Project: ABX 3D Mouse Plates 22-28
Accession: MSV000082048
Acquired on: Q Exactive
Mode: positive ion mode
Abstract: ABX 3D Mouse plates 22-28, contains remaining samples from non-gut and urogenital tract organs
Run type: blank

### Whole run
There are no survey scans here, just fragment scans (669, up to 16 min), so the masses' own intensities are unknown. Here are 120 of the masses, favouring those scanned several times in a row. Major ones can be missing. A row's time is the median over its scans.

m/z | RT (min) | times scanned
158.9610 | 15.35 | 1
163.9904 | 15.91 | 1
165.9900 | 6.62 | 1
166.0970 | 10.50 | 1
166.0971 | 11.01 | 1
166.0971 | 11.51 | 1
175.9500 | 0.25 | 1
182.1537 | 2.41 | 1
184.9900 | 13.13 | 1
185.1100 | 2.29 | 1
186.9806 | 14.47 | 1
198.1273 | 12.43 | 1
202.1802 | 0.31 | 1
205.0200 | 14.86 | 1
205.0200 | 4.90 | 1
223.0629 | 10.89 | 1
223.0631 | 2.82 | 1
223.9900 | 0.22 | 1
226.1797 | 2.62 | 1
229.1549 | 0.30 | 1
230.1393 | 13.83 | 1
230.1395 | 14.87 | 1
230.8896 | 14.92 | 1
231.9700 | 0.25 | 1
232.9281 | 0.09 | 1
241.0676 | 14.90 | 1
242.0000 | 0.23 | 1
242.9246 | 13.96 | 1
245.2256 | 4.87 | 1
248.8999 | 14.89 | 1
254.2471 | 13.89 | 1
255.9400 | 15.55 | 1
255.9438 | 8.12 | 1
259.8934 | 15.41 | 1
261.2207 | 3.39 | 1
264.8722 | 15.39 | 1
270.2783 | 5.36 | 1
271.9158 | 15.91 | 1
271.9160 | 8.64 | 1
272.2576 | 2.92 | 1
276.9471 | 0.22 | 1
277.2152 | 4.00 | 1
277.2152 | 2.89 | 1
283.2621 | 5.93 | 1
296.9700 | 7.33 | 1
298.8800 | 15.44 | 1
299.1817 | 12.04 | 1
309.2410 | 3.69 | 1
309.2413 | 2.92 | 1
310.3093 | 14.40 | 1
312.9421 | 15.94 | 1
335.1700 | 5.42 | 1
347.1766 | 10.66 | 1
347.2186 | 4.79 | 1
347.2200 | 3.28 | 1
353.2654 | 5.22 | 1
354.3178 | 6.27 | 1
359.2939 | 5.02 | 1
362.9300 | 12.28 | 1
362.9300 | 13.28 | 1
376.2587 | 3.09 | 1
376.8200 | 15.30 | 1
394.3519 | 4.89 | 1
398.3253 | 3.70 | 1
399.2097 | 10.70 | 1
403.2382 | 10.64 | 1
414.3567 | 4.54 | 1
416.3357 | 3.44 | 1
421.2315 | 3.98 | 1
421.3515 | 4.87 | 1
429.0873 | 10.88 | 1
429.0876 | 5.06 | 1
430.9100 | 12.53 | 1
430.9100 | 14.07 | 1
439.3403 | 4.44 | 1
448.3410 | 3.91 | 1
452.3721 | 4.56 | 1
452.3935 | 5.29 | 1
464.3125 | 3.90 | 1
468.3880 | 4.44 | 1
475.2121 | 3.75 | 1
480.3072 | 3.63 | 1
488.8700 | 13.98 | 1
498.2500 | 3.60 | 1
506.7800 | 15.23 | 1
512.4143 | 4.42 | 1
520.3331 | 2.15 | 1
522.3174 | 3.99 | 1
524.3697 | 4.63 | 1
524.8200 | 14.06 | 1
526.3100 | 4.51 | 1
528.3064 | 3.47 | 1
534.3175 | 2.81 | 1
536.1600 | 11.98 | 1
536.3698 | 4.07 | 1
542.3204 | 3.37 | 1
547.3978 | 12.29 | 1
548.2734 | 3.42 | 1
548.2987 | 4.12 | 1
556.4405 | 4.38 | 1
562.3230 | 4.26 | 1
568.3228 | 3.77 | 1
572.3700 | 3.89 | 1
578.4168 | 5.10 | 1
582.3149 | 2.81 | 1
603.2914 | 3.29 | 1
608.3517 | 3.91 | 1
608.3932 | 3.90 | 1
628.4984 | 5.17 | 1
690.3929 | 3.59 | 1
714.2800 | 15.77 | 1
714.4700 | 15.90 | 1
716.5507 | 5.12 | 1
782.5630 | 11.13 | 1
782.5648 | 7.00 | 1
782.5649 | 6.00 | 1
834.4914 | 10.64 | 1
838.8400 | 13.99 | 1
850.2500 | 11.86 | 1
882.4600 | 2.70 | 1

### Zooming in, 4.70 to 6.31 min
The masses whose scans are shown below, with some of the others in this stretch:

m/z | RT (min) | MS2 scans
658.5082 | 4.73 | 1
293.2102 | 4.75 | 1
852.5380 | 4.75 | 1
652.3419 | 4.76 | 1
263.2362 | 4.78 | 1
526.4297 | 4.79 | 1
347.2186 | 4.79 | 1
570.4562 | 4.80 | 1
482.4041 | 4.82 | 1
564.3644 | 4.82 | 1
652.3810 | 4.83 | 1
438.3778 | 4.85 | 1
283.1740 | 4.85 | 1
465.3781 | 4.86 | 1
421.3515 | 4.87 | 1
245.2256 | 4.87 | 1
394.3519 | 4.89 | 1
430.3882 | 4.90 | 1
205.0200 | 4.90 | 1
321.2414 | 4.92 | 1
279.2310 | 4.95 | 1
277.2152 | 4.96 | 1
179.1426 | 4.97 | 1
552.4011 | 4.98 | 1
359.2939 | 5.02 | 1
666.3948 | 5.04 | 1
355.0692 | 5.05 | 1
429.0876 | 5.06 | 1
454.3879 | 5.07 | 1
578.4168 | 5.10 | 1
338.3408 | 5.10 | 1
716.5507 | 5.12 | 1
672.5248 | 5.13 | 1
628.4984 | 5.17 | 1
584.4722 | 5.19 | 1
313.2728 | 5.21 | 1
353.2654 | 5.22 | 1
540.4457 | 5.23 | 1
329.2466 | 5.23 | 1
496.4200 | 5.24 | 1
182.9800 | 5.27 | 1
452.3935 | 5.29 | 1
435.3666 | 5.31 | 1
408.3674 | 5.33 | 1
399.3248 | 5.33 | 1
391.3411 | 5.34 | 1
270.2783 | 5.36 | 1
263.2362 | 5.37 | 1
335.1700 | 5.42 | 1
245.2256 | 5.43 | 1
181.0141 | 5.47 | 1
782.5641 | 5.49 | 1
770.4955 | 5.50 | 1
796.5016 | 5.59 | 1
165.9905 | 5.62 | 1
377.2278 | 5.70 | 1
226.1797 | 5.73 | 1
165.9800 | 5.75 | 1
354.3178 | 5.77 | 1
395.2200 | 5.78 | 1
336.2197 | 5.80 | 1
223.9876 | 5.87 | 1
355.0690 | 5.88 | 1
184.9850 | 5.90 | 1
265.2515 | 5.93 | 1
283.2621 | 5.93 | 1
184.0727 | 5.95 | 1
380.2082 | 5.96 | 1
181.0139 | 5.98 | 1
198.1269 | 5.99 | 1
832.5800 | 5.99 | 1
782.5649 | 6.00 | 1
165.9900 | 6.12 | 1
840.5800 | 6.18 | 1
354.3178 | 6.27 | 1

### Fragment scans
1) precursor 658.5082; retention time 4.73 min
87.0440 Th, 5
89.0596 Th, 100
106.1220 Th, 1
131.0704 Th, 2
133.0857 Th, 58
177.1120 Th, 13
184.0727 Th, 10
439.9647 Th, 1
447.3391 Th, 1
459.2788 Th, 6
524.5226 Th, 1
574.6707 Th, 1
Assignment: Ion C33H72NO11+, likely [M+NH4]+ of C33H68O11; structure open.
Assigned peaks: 459.2788 C20H43O11+ | 177.1120 C8H17O4+ | 133.0857 C6H13O3+ | 89.0596 C4H9O2+ | 87.0440 C4H7O2+
Ranked candidates for C33H68O11 [M+NH4]+: C13-Alcohol-10-ethoxylate, CCCCCCCCCCCCCOCCOCCOCCOCCOCCOCCOCCOCCOCCOCCO, p=0.23 | CCCCCCCCCCCC(C)OCCOCCOCCOCCOCCOCCOCCOCCOCCOCCO, p=0.20 | CC(C)CCCCCCCCCCOCCOCCOCCOCCOCCOCCOCCOCCOCCOCCO, p=0.05 | none of these, p=0.52

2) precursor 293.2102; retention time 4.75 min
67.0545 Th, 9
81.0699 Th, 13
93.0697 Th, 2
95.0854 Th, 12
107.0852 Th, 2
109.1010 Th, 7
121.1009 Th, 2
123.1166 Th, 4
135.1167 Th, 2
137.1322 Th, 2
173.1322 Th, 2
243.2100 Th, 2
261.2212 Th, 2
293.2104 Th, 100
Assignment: Composition C18H29O3+; not identified further. Likely class: Fatty Acyls.
Assigned peaks: 293.2104 C18H29O3+ precursor | 173.1322 C13H17+ | 137.1322 C10H17+ | 135.1167 C10H15+ | 123.1166 C9H15+ | 121.1009 C9H13+ | 109.1010 C8H13+ | 107.0852 C8H11+ | 95.0854 C7H11+ | 93.0697 C7H9+ | 81.0699 C6H9+ | 67.0545 C5H7+

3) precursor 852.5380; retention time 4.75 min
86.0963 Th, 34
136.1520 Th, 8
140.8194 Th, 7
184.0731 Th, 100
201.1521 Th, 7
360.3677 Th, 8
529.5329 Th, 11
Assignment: Ion C46H79NO11P+, likely [M+H]+ of C46H78NO11P; structure open.
Assigned peaks: 529.5329 C37H69O+ | 184.0731 C5H15NO4P+ | 86.0963 C5H12N+
Ranked candidates for C46H78NO11P [M+H]+: CCCCCC=CCC(O)C=CC=CC=CC(O)CCCC(=O)OCC(COP(=O)([O-])OCC[N+](C)(C)C)OC(=O)CCCCCCCCc1oc(CCC)c(C)c1C, p=0.11 | CCCCCC=CCC(O)C=CC=CC=CC(O)CCCC(=O)OC(COC(=O)CCCCCCCCc1oc(CCC)c(C)c1C)COP(=O)([O-])OCC[N+](C)(C)C, p=0.07 | CCCCCC(O)C=CC=CCC=CC=CC(O)CCCC(=O)OCC(COP(=O)([O-])OCC[N+](C)(C)C)OC(=O)CCCCCCCCc1oc(CCC)c(C)c1C, p=0.04 | CCCCCC(O)C=CC=CCC=CC=CC(O)CCCC(=O)OC(COC(=O)CCCCCCCCc1oc(CCC)c(C)c1C)COP(=O)([O-])OCC[N+](C)(C)C, p=0.03 | none of these, p=0.75

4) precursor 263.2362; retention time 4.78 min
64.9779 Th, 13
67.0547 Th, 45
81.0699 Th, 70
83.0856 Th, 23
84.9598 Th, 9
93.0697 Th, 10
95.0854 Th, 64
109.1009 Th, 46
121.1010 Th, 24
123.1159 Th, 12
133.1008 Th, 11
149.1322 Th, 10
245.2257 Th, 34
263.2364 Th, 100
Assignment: Composition C18H31O+; not identified further. Likely class: Fatty Acyls.
Assigned peaks: 263.2364 C18H31O+ precursor | 245.2257 C18H29+ | 149.1322 C11H17+ | 133.1008 C10H13+ | 123.1159 C9H15+ | 121.1010 C9H13+ | 109.1009 C8H13+ | 95.0854 C7H11+ | 93.0697 C7H9+ | 83.0856 C6H11+ | 81.0699 C6H9+ | 67.0547 C5H7+

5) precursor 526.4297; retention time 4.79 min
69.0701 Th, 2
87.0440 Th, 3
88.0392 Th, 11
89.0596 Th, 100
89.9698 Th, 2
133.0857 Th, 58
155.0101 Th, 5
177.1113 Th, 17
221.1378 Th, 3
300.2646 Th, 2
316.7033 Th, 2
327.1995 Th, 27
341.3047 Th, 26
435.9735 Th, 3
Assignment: Ion C27H60NO8+, likely [M+NH4]+ of C27H56O8; structure open.
Assigned peaks: 327.1995 C14H31O8+
Ranked candidates for C27H56O8 [M+NH4]+: CCCCCCCCCCCCCOCCOCCOCCOCCOCCOCCOCCO, p=0.22 | CCCCCCCCCCCC(C)OCCOCCOCCOCCOCCOCCOCCO (in silico), p=0.06 | CC(C)CCCCCCCCCCOCCOCCOCCOCCOCCOCCOCCO, p=0.04 | none of these, p=0.68

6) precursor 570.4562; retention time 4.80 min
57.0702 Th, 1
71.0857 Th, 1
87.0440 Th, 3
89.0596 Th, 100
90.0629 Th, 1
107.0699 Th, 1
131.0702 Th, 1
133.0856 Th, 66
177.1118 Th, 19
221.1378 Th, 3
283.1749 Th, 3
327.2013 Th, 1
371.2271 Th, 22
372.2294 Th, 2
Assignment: Ion C29H64NO9+, likely [M+NH4]+ of C29H60O9; structure open.
Assigned peaks: 371.2271 C16H35O9+ | 177.1118 C8H17O4+ | 133.0856 C6H13O3+ | 89.0596 C4H9O2+
Ranked candidates for C29H60O9 [M+NH4]+: CCCCCCCCCCCC(C)OCCOCCOCCOCCOCCOCCOCCOCCO, p=0.26 | CCCCCCCCCCCCCOCCOCCOCCOCCOCCOCCOCCOCCO, p=0.14 | CCCCCCCCCCC(CC)OCCOCCOCCOCCOCCOCCOCCOCCO (in silico), p=0.04 | CCCCCCC(CCCCCC)OCCOCCOCCOCCOCCOCCOCCOCCO (in silico), p=0.03 | none of these, p=0.53

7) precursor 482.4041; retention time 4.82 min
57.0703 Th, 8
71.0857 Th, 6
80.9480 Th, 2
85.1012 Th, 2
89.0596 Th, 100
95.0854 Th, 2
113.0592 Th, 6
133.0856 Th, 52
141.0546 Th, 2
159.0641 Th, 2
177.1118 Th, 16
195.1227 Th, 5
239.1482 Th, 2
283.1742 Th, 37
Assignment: Ion C25H56NO7+, likely [M+NH4]+ of C25H52O7; structure open. Likely class: Organooxygen compounds.
Assigned peaks: 283.1742 C12H27O7+ | 195.1227 C8H19O5+ | 113.0592 C6H9O2+ | 71.0857 C5H11+ | 57.0703 C4H9+
Ranked candidates for C25H52O7 [M+NH4]+: CCCCCCCCCCCCCOCCOCCOCCOCCOCCOCCO, p=0.28 | CCCCCCCCCCCC(C)OCCOCCOCCOCCOCCOCCO (in silico), p=0.06 | none of these, p=0.66

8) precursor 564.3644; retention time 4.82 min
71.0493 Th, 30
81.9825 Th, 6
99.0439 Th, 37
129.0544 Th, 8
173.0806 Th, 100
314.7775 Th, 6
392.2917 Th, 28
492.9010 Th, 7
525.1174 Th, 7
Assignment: Tentative composition C28H55NO8P+.
Assigned peaks: 392.2917 C20H43NO4P+ | 173.0806 C8H13O4+ | 129.0544 C6H9O3+ | 99.0439 C5H7O2+ | 71.0493 C4H7O+

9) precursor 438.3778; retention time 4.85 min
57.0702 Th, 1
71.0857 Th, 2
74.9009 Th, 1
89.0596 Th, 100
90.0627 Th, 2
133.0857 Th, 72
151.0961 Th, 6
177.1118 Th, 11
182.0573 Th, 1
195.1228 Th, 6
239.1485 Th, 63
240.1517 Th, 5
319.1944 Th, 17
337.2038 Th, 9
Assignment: Ion C23H52NO6+, likely [M+NH4]+ of C23H48O6; structure open. Likely class: Organooxygen compounds.
Assigned peaks: 239.1485 C10H23O6+ | 195.1228 C8H19O5+ | 151.0961 C6H15O4+
Ranked candidates for C23H48O6 [M+NH4]+: 2-[2-[2-[2-(2-tridecoxyethoxy)ethoxy]ethoxy]ethoxy]ethanol, CCCCCCCCCCCCCOCCOCCOCCOCCOCCO, p=0.14 | CCCCCCCCCCCC(C)OCCOCCOCCOCCOCCO (in silico), p=0.09 | CCCCCCCC(CCCCC)OCCOCCOCCOCCOCCO, p=0.03 | none of these, p=0.74

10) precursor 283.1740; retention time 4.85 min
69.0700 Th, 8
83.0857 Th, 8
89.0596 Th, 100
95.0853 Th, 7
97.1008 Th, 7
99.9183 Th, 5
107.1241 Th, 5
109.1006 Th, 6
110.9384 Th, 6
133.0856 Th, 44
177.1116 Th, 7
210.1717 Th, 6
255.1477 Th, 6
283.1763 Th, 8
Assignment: Composition C12H27O7+; not identified further. May be an in-source fragment.
Assigned peaks: 283.1763 C12H27O7+ precursor | 177.1116 C8H17O4+ | 133.0856 C6H13O3+ | 109.1006 C8H13+ | 97.1008 C7H13+ | 95.0853 C7H11+ | 89.0596 C4H9O2+ | 83.0857 C6H11+ | 69.0700 C5H9+

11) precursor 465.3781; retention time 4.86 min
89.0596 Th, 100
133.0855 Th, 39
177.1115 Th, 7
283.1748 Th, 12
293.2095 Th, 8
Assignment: Appears at about the same time as scan 7, and the two masses fit one molecule, C25H52O7, as [M+NH4]+ there and [M+H]+ here. So this ion is probably C25H53O7+.
Assigned peaks: 283.1748 C12H27O7+
Ranked candidates for C25H52O7 [M+H]+: CCCCCCCCCCCCCOCCOCCOCCOCCOCCOCCO, p=0.18 | CCCCCCCCCCCC(C)OCCOCCOCCOCCOCCOCCO (in silico), p=0.09 | none of these, p=0.73

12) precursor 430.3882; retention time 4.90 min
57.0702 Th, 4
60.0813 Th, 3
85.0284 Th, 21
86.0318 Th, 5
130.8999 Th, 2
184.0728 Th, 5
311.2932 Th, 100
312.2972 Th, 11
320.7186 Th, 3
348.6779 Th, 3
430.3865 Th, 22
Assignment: Tentative composition C25H52NO4+.
Assigned peaks: 430.3865 C25H52NO4+ precursor | 311.2932 C20H39O2+ | 85.0284 C4H5O2+
Ranked candidates for C25H52NO4 [M]+: bis(2-hydroxyethyl)-methyl-(2-octadecanoyloxyethyl)azanium, CCCCCCCCCCCCCCCCCC(=O)OCC[N+](C)(CCO)CCO, p=0.27 | none of these, p=0.73

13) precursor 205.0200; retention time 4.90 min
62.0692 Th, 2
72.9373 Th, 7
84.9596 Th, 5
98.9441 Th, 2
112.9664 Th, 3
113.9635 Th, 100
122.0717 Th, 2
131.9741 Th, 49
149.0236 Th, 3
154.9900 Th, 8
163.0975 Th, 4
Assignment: Reads as inorganic or metal-containing ion.

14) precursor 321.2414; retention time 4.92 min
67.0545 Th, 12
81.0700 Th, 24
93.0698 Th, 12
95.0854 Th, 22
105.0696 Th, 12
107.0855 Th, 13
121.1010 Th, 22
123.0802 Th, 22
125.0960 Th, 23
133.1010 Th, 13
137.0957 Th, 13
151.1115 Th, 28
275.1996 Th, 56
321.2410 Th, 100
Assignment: Ion C20H33O3+, likely [M+H]+ of C20H32O3; structure open.
Assigned peaks: 321.2410 C20H33O3+ precursor | 275.1996 C18H27O2+ | 151.1115 C10H15O+ | 137.0957 C9H13O+ | 133.1010 C10H13+ | 125.0960 C8H13O+ | 123.0802 C8H11O+ | 121.1010 C9H13+ | 107.0855 C8H11+ | 105.0696 C8H9+ | 95.0854 C7H11+ | 93.0698 C7H9+ | 81.0700 C6H9+ | 67.0545 C5H7+

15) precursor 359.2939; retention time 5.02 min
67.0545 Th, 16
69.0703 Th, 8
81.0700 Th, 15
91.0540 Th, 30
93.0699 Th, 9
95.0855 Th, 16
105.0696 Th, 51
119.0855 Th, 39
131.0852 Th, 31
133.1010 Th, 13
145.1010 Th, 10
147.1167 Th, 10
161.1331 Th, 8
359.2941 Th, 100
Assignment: Composition C24H39O2+; not identified further.
Assigned peaks: 359.2941 C24H39O2+ precursor | 161.1331 C12H17+ | 147.1167 C11H15+ | 145.1010 C11H13+ | 133.1010 C10H13+ | 131.0852 C10H11+ | 119.0855 C9H11+ | 105.0696 C8H9+ | 95.0855 C7H11+ | 93.0699 C7H9+ | 91.0540 C7H7+ | 81.0700 C6H9+ | 69.0703 C5H9+ | 67.0545 C5H7+

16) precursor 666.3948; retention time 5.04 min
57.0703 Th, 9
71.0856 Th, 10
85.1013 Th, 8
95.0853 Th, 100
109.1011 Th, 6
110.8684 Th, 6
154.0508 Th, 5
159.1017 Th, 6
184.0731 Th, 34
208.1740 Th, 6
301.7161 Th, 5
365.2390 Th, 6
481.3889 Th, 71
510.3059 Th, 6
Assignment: A weak lead: PS 26:1;O, C32H60NO11P, [M+H]+.
Assigned peaks: 481.3889 C29H53O5+ | 184.0731 C5H15NO4P+ | 159.1017 C8H15O3+ | 109.1011 C8H13+ | 95.0853 C7H11+ | 85.1013 C6H13+ | 71.0856 C5H11+ | 57.0703 C4H9+

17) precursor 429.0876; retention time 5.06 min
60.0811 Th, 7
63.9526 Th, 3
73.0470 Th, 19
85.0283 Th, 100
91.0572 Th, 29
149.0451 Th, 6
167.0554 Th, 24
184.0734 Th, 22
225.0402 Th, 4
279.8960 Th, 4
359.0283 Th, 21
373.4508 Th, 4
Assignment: Reads as siloxane background ion. This scan alone may not settle the call.

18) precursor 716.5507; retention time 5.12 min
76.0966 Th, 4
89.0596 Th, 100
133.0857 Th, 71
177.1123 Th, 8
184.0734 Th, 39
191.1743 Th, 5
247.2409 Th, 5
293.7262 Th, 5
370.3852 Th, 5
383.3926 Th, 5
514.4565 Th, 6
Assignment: By mass alone: 133.0857 C6H13O3+, 89.0596 C4H9O2+. Formula: undetermined. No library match.

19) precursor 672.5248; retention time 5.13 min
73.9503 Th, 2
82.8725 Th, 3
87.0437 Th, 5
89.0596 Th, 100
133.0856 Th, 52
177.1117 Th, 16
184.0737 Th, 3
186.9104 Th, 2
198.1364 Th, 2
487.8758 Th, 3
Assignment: Ion C34H74NO11+, likely [M+NH4]+ of C34H70O11; structure open.
Assigned peaks: 177.1117 C8H17O4+ | 133.0856 C6H13O3+ | 89.0596 C4H9O2+ | 87.0437 C4H7O2+
Ranked candidates for C34H70O11 [M+NH4]+: CCCCCCCCCCCCCCOCCOCCOCCOCCOCCOCCOCCOCCOCCOCCO, p=0.28 | CCCCCCCCCCCCC(C)OCCOCCOCCOCCOCCOCCOCCOCCOCCOCCO (in silico), p=0.05 | none of these, p=0.67

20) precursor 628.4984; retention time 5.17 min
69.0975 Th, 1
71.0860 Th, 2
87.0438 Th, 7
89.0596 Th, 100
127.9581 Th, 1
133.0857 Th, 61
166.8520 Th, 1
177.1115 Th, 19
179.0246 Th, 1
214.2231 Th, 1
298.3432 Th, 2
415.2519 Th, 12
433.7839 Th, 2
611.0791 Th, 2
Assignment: Tentatively CCCCCCCCCCCCCCOCCOCCOCCOCCOCCOCCOCCOCCOCCO or a related isomer (C32H66O10, [M+NH4]+).
Assigned peaks: 415.2519 C18H39O10+ | 177.1115 C8H17O4+ | 133.0857 C6H13O3+ | 89.0596 C4H9O2+ | 87.0438 C4H7O2+

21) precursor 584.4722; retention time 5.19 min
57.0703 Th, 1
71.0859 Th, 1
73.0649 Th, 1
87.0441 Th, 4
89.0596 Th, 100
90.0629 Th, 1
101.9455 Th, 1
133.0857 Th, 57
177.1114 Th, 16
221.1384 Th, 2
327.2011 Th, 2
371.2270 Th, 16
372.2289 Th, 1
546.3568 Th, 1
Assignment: Tentatively CCCCCCCCCCCCCCOCCOCCOCCOCCOCCOCCOCCOCCO or a related isomer (C30H62O9, [M+NH4]+).
Assigned peaks: 371.2270 C16H35O9+ | 177.1114 C8H17O4+ | 133.0857 C6H13O3+ | 89.0596 C4H9O2+ | 87.0441 C4H7O2+
Ranked candidates for C30H62O9 [M+NH4]+: CCCCCCCCCCCCCCOCCOCCOCCOCCOCCOCCOCCOCCO, p=0.36 | none of these, p=0.64

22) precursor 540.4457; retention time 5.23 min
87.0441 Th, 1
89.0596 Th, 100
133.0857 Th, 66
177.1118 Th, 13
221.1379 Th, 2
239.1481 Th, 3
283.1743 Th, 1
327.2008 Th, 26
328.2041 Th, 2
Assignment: Tentatively CCCCCCCCCCCCCCOCCOCCOCCOCCOCCOCCOCCO or a related isomer (C28H58O8, [M+NH4]+). Likely class: Organooxygen compounds.
Assigned peaks: 327.2008 C14H31O8+
Ranked candidates for C28H58O8 [M+NH4]+: CCCCCCCCCCCCCCOCCOCCOCCOCCOCCOCCOCCO, p=0.36 | none of these, p=0.64

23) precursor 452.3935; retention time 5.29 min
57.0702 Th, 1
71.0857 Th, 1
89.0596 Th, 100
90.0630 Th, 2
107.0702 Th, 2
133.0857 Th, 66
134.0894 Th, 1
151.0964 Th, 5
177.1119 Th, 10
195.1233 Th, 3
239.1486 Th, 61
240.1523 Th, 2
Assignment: Likely CCCCCCCCCCCCCCOCCOCCOCCOCCOCCO or a close isomer (C24H50O6, [M+NH4]+).
Assigned peaks: 239.1486 C10H23O6+ | 151.0964 C6H15O4+

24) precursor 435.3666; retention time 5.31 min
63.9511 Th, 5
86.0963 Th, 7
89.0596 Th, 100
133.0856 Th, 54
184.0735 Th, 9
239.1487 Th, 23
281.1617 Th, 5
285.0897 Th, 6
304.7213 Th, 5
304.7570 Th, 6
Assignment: Elutes with scan 23, and together they fit one molecule, C24H50O6, as [M+NH4]+ there and [M+H]+ here. Tentatively CCCCCCCCCCCCCCOCCOCCOCCOCCOCCO or a related isomer (C24H50O6, [M+H]+).
Assigned peaks: 239.1487 C10H23O6+

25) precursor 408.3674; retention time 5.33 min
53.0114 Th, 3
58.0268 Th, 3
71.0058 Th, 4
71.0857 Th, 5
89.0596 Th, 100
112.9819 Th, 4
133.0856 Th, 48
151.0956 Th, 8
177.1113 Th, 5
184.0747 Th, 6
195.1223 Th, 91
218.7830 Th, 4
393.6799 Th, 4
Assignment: Tentatively 2-[2-[2-(2-tetradecoxyethoxy)ethoxy]ethoxy]ethanol, CCCCCCCCCCCCCCOCCOCCOCCOCCO or a related isomer (C22H46O5, [M+NH4]+).
Assigned peaks: 195.1223 C8H19O5+ | 151.0956 C6H15O4+ | 71.0857 C5H11+
Ranked candidates for C22H46O5 [M+NH4]+: 2-[2-[2-(2-tetradecoxyethoxy)ethoxy]ethoxy]ethanol, CCCCCCCCCCCCCCOCCOCCOCCOCCO, p=0.38 | none of these, p=0.62

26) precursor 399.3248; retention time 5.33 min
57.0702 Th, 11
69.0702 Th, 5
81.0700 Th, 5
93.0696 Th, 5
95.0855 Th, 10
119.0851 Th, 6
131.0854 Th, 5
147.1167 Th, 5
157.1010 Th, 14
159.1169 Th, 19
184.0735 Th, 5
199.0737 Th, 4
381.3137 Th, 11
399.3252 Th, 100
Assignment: Precursor ion composition C27H43O2+; no structure assigned.
Assigned peaks: 399.3252 C27H43O2+ precursor | 381.3137 C27H41O+ | 159.1169 C12H15+ | 157.1010 C12H13+ | 147.1167 C11H15+ | 131.0854 C10H11+ | 119.0851 C9H11+ | 95.0855 C7H11+ | 93.0696 C7H9+ | 81.0700 C6H9+ | 69.0702 C5H9+ | 57.0702 C4H9+

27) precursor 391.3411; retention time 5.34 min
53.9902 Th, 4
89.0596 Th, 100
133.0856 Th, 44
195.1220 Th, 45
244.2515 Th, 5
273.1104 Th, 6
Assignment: Comes out with scan 25, and the two masses fit one molecule, C22H46O5, as [M+NH4]+ there and [M+H]+ here. Likely 2-[2-[2-(2-tetradecoxyethoxy)ethoxy]ethoxy]ethanol, CCCCCCCCCCCCCCOCCOCCOCCOCCO or a close isomer (C22H46O5, [M+H]+).
Assigned peaks: 195.1220 C8H19O5+

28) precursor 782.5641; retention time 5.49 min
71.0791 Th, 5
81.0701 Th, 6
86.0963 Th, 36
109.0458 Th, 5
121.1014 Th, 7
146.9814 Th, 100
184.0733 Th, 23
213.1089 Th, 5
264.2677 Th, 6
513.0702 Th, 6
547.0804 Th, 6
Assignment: Probably PC 34:1, C42H82NO8P, as [M+Na]+.
Assigned peaks: 264.2677 C18H34N+ | 213.1089 C9H18NaO4+ | 146.9814 C2H5NaO4P+ | 121.1014 C9H13+ | 86.0963 C5H12N+ | 81.0701 C6H9+

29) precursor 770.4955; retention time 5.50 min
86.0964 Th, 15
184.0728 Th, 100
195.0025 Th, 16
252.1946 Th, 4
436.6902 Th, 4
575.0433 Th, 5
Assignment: Ion C41H73NO10P+, likely [M+H]+ of C41H72NO10P; structure open.
Assigned peaks: 252.1946 C15H26NO2+ | 184.0728 C5H15NO4P+ | 86.0964 C5H12N+

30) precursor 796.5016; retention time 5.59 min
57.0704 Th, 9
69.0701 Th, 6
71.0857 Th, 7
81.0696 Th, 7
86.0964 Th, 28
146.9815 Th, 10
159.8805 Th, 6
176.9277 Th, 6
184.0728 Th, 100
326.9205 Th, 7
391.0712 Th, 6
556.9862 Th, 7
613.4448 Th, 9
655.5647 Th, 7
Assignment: By mass alone: 86.0964 C5H12N+, 81.0696 C6H9+, 71.0857 C5H11+, 69.0701 C5H9+, 57.0704 C4H9+. Formula: undetermined. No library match.

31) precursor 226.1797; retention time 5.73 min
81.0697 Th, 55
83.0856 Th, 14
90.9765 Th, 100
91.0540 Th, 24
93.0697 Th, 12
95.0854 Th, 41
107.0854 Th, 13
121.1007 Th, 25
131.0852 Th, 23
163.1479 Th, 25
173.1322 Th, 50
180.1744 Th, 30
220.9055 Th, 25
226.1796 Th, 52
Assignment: Composition C13H24NO2+; not identified further.
Assigned peaks: 226.1796 C13H24NO2+ precursor | 180.1744 C12H22N+ | 173.1322 C13H17+ | 163.1479 C12H19+ | 131.0852 C10H11+ | 121.1007 C9H13+ | 107.0854 C8H11+ | 95.0854 C7H11+ | 93.0697 C7H9+ | 91.0540 C7H7+ | 83.0856 C6H11+ | 81.0697 C6H9+

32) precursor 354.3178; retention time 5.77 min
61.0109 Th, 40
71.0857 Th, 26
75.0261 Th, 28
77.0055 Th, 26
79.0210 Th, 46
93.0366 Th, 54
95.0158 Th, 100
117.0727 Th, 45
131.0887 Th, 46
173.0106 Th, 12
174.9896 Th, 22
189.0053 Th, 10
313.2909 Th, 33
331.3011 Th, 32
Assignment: By mass alone: 71.0857 C5H11+. Formula: undetermined. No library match.

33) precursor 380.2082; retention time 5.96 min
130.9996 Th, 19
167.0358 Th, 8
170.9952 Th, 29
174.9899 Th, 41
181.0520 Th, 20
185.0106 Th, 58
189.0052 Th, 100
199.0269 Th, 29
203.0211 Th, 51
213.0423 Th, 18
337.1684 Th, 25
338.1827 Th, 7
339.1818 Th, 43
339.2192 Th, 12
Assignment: Reads as metal adduct ion.

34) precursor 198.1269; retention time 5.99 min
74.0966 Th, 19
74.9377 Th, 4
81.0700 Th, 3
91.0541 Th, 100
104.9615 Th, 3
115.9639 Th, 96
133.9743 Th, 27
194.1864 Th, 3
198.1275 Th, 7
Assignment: Composition C14H16N+; not identified further. Some main peaks are unassigned, so the spectrum may be mixed.

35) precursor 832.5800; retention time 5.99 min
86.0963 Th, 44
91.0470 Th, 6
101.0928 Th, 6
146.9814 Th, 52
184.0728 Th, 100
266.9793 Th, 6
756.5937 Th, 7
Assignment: Tentative composition C46H84NNaO8P+.
Assigned peaks: 146.9814 C2H5NaO4P+ | 86.0963 C5H12N+

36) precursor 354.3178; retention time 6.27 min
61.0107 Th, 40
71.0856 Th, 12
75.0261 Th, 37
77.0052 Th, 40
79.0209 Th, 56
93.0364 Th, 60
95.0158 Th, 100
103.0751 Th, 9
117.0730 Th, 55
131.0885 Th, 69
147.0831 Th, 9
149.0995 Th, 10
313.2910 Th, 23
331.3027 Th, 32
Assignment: By mass alone: 103.0751 C5H11O2+, 71.0856 C5H11+. Formula: undetermined. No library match.

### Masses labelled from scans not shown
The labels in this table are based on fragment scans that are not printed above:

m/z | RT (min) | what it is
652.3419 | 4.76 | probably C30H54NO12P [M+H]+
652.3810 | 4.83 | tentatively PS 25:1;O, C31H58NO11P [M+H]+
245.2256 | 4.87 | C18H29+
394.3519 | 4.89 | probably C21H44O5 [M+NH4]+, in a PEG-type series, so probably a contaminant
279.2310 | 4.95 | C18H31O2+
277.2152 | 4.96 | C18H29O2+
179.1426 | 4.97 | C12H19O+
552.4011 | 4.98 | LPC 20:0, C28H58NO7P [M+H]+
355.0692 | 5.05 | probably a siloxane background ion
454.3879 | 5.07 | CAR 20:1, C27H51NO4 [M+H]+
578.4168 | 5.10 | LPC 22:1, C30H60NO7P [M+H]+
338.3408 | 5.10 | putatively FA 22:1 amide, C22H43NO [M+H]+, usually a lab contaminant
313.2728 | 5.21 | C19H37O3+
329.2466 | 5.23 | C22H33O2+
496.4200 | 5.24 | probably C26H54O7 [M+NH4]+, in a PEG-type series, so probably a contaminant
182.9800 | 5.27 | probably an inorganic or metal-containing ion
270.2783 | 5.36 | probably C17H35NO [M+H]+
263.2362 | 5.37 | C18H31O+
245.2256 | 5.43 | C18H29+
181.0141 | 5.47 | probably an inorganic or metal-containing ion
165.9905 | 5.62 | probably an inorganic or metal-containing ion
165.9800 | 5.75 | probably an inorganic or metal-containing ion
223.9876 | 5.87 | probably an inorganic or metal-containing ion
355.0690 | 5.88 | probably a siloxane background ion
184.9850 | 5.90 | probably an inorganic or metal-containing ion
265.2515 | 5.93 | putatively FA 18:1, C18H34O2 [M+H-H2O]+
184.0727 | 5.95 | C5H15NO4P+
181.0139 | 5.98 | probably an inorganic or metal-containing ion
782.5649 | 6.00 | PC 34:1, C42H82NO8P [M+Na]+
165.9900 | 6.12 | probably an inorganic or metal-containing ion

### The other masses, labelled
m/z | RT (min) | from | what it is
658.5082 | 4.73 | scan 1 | probably C33H68O11 [M+NH4]+
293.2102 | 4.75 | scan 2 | C18H29O3+
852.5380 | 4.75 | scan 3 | probably C46H78NO11P [M+H]+
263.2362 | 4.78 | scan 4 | C18H31O+
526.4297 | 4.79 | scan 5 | probably C27H56O8 [M+NH4]+, in a PEG-type series, so probably a contaminant
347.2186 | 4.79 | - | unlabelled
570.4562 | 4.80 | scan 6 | probably C29H60O9 [M+NH4]+, in a PEG-type series, so probably a contaminant
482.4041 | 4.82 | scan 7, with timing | probably [M+NH4]+ of the molecule that gives 465.3781 (C25H52O7)
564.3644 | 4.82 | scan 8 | tentatively C28H55NO8P+
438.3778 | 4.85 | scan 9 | probably C23H48O6 [M+NH4]+, in a PEG-type series, so probably a contaminant
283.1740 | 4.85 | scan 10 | C12H27O7+
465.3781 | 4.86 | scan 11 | probably C25H52O7 [M+H]+
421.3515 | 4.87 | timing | probably [M+H]+ of the molecule that gives 438.3778 (C23H48O6), in a PEG-type series, so probably a contaminant
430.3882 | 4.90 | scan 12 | tentatively C25H52NO4+
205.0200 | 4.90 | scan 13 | probably an inorganic or metal-containing ion
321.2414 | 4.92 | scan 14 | probably C20H32O3 [M+H]+
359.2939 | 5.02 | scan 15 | C24H39O2+
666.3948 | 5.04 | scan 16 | tentatively PS 26:1;O, C32H60NO11P [M+H]+
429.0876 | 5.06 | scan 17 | probably a siloxane background ion
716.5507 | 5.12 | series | likely an ethoxylated polymer, in a series with steps of C2H4O
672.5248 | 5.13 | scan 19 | probably C34H70O11 [M+NH4]+, in a PEG-type series, so probably a contaminant
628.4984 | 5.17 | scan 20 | tentatively CCCCCCCCCCCCCCOCCOCCOCCOCCOCCOCCOCCOCCOCCO or an isomer, C32H66O10 [M+NH4]+, usually a lab contaminant
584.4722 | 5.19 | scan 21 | tentatively CCCCCCCCCCCCCCOCCOCCOCCOCCOCCOCCOCCOCCO or an isomer, C30H62O9 [M+NH4]+, usually a lab contaminant
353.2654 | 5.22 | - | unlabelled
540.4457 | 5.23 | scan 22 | tentatively CCCCCCCCCCCCCCOCCOCCOCCOCCOCCOCCOCCO or an isomer, C28H58O8 [M+NH4]+, usually a lab contaminant
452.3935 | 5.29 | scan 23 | likely CCCCCCCCCCCCCCOCCOCCOCCOCCOCCO or an isomer, C24H50O6 [M+NH4]+, usually a lab contaminant
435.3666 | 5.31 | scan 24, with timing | probably [M+H]+ of the molecule that gives 452.3935 (likely CCCCCCCCCCCCCCOCCOCCOCCOCCOCCO or an isomer), usually a lab contaminant
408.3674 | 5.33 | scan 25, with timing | probably [M+NH4]+ of the molecule that gives 391.3411 (C22H46O5), usually a lab contaminant
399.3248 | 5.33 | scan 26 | C27H43O2+
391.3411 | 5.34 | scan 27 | likely 2-[2-[2-(2-tetradecoxyethoxy)ethoxy]ethoxy]ethanol or an isomer, C22H46O5 [M+H]+, usually a lab contaminant
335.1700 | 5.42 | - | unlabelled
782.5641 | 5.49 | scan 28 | likely PC 34:1, C42H82NO8P [M+Na]+
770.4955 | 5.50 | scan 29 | probably C41H72NO10P [M+H]+
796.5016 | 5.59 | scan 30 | unlabelled
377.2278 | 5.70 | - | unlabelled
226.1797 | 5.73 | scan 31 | C13H24NO2+
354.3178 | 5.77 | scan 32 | unlabelled
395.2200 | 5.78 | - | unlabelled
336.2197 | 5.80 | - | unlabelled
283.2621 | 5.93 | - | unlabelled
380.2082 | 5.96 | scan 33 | probably a metal adduct ion
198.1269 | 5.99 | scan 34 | probably C14H16N+ (the spectrum may be mixed)
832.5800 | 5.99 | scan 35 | tentatively C46H84NNaO8P+
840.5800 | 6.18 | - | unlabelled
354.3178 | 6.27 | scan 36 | unlabelled

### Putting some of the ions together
- At 4.85 min, 2 masses probably come from one molecule, C23H48O6, in a PEG-type series, so probably a contaminant: 438.3778 [M+NH4]+ and 421.3515 [M+H]+.
- At 4.86 min, 2 masses probably come from one molecule, C25H52O7: 465.3781 [M+H]+ and 482.4041 [M+NH4]+.
- At 5.29 min, 2 masses probably come from one molecule, likely CCCCCCCCCCCCCCOCCOCCOCCOCCOCCO or an isomer (C24H50O6), usually a lab contaminant: 452.3935 [M+NH4]+ and 435.3666 [M+H]+.
- At 5.34 min, 2 masses probably come from one molecule, likely 2-[2-[2-(2-tetradecoxyethoxy)ethoxy]ethoxy]ethanol or an isomer (C22H46O5), usually a lab contaminant: 391.3411 [M+H]+ and 408.3674 [M+NH4]+.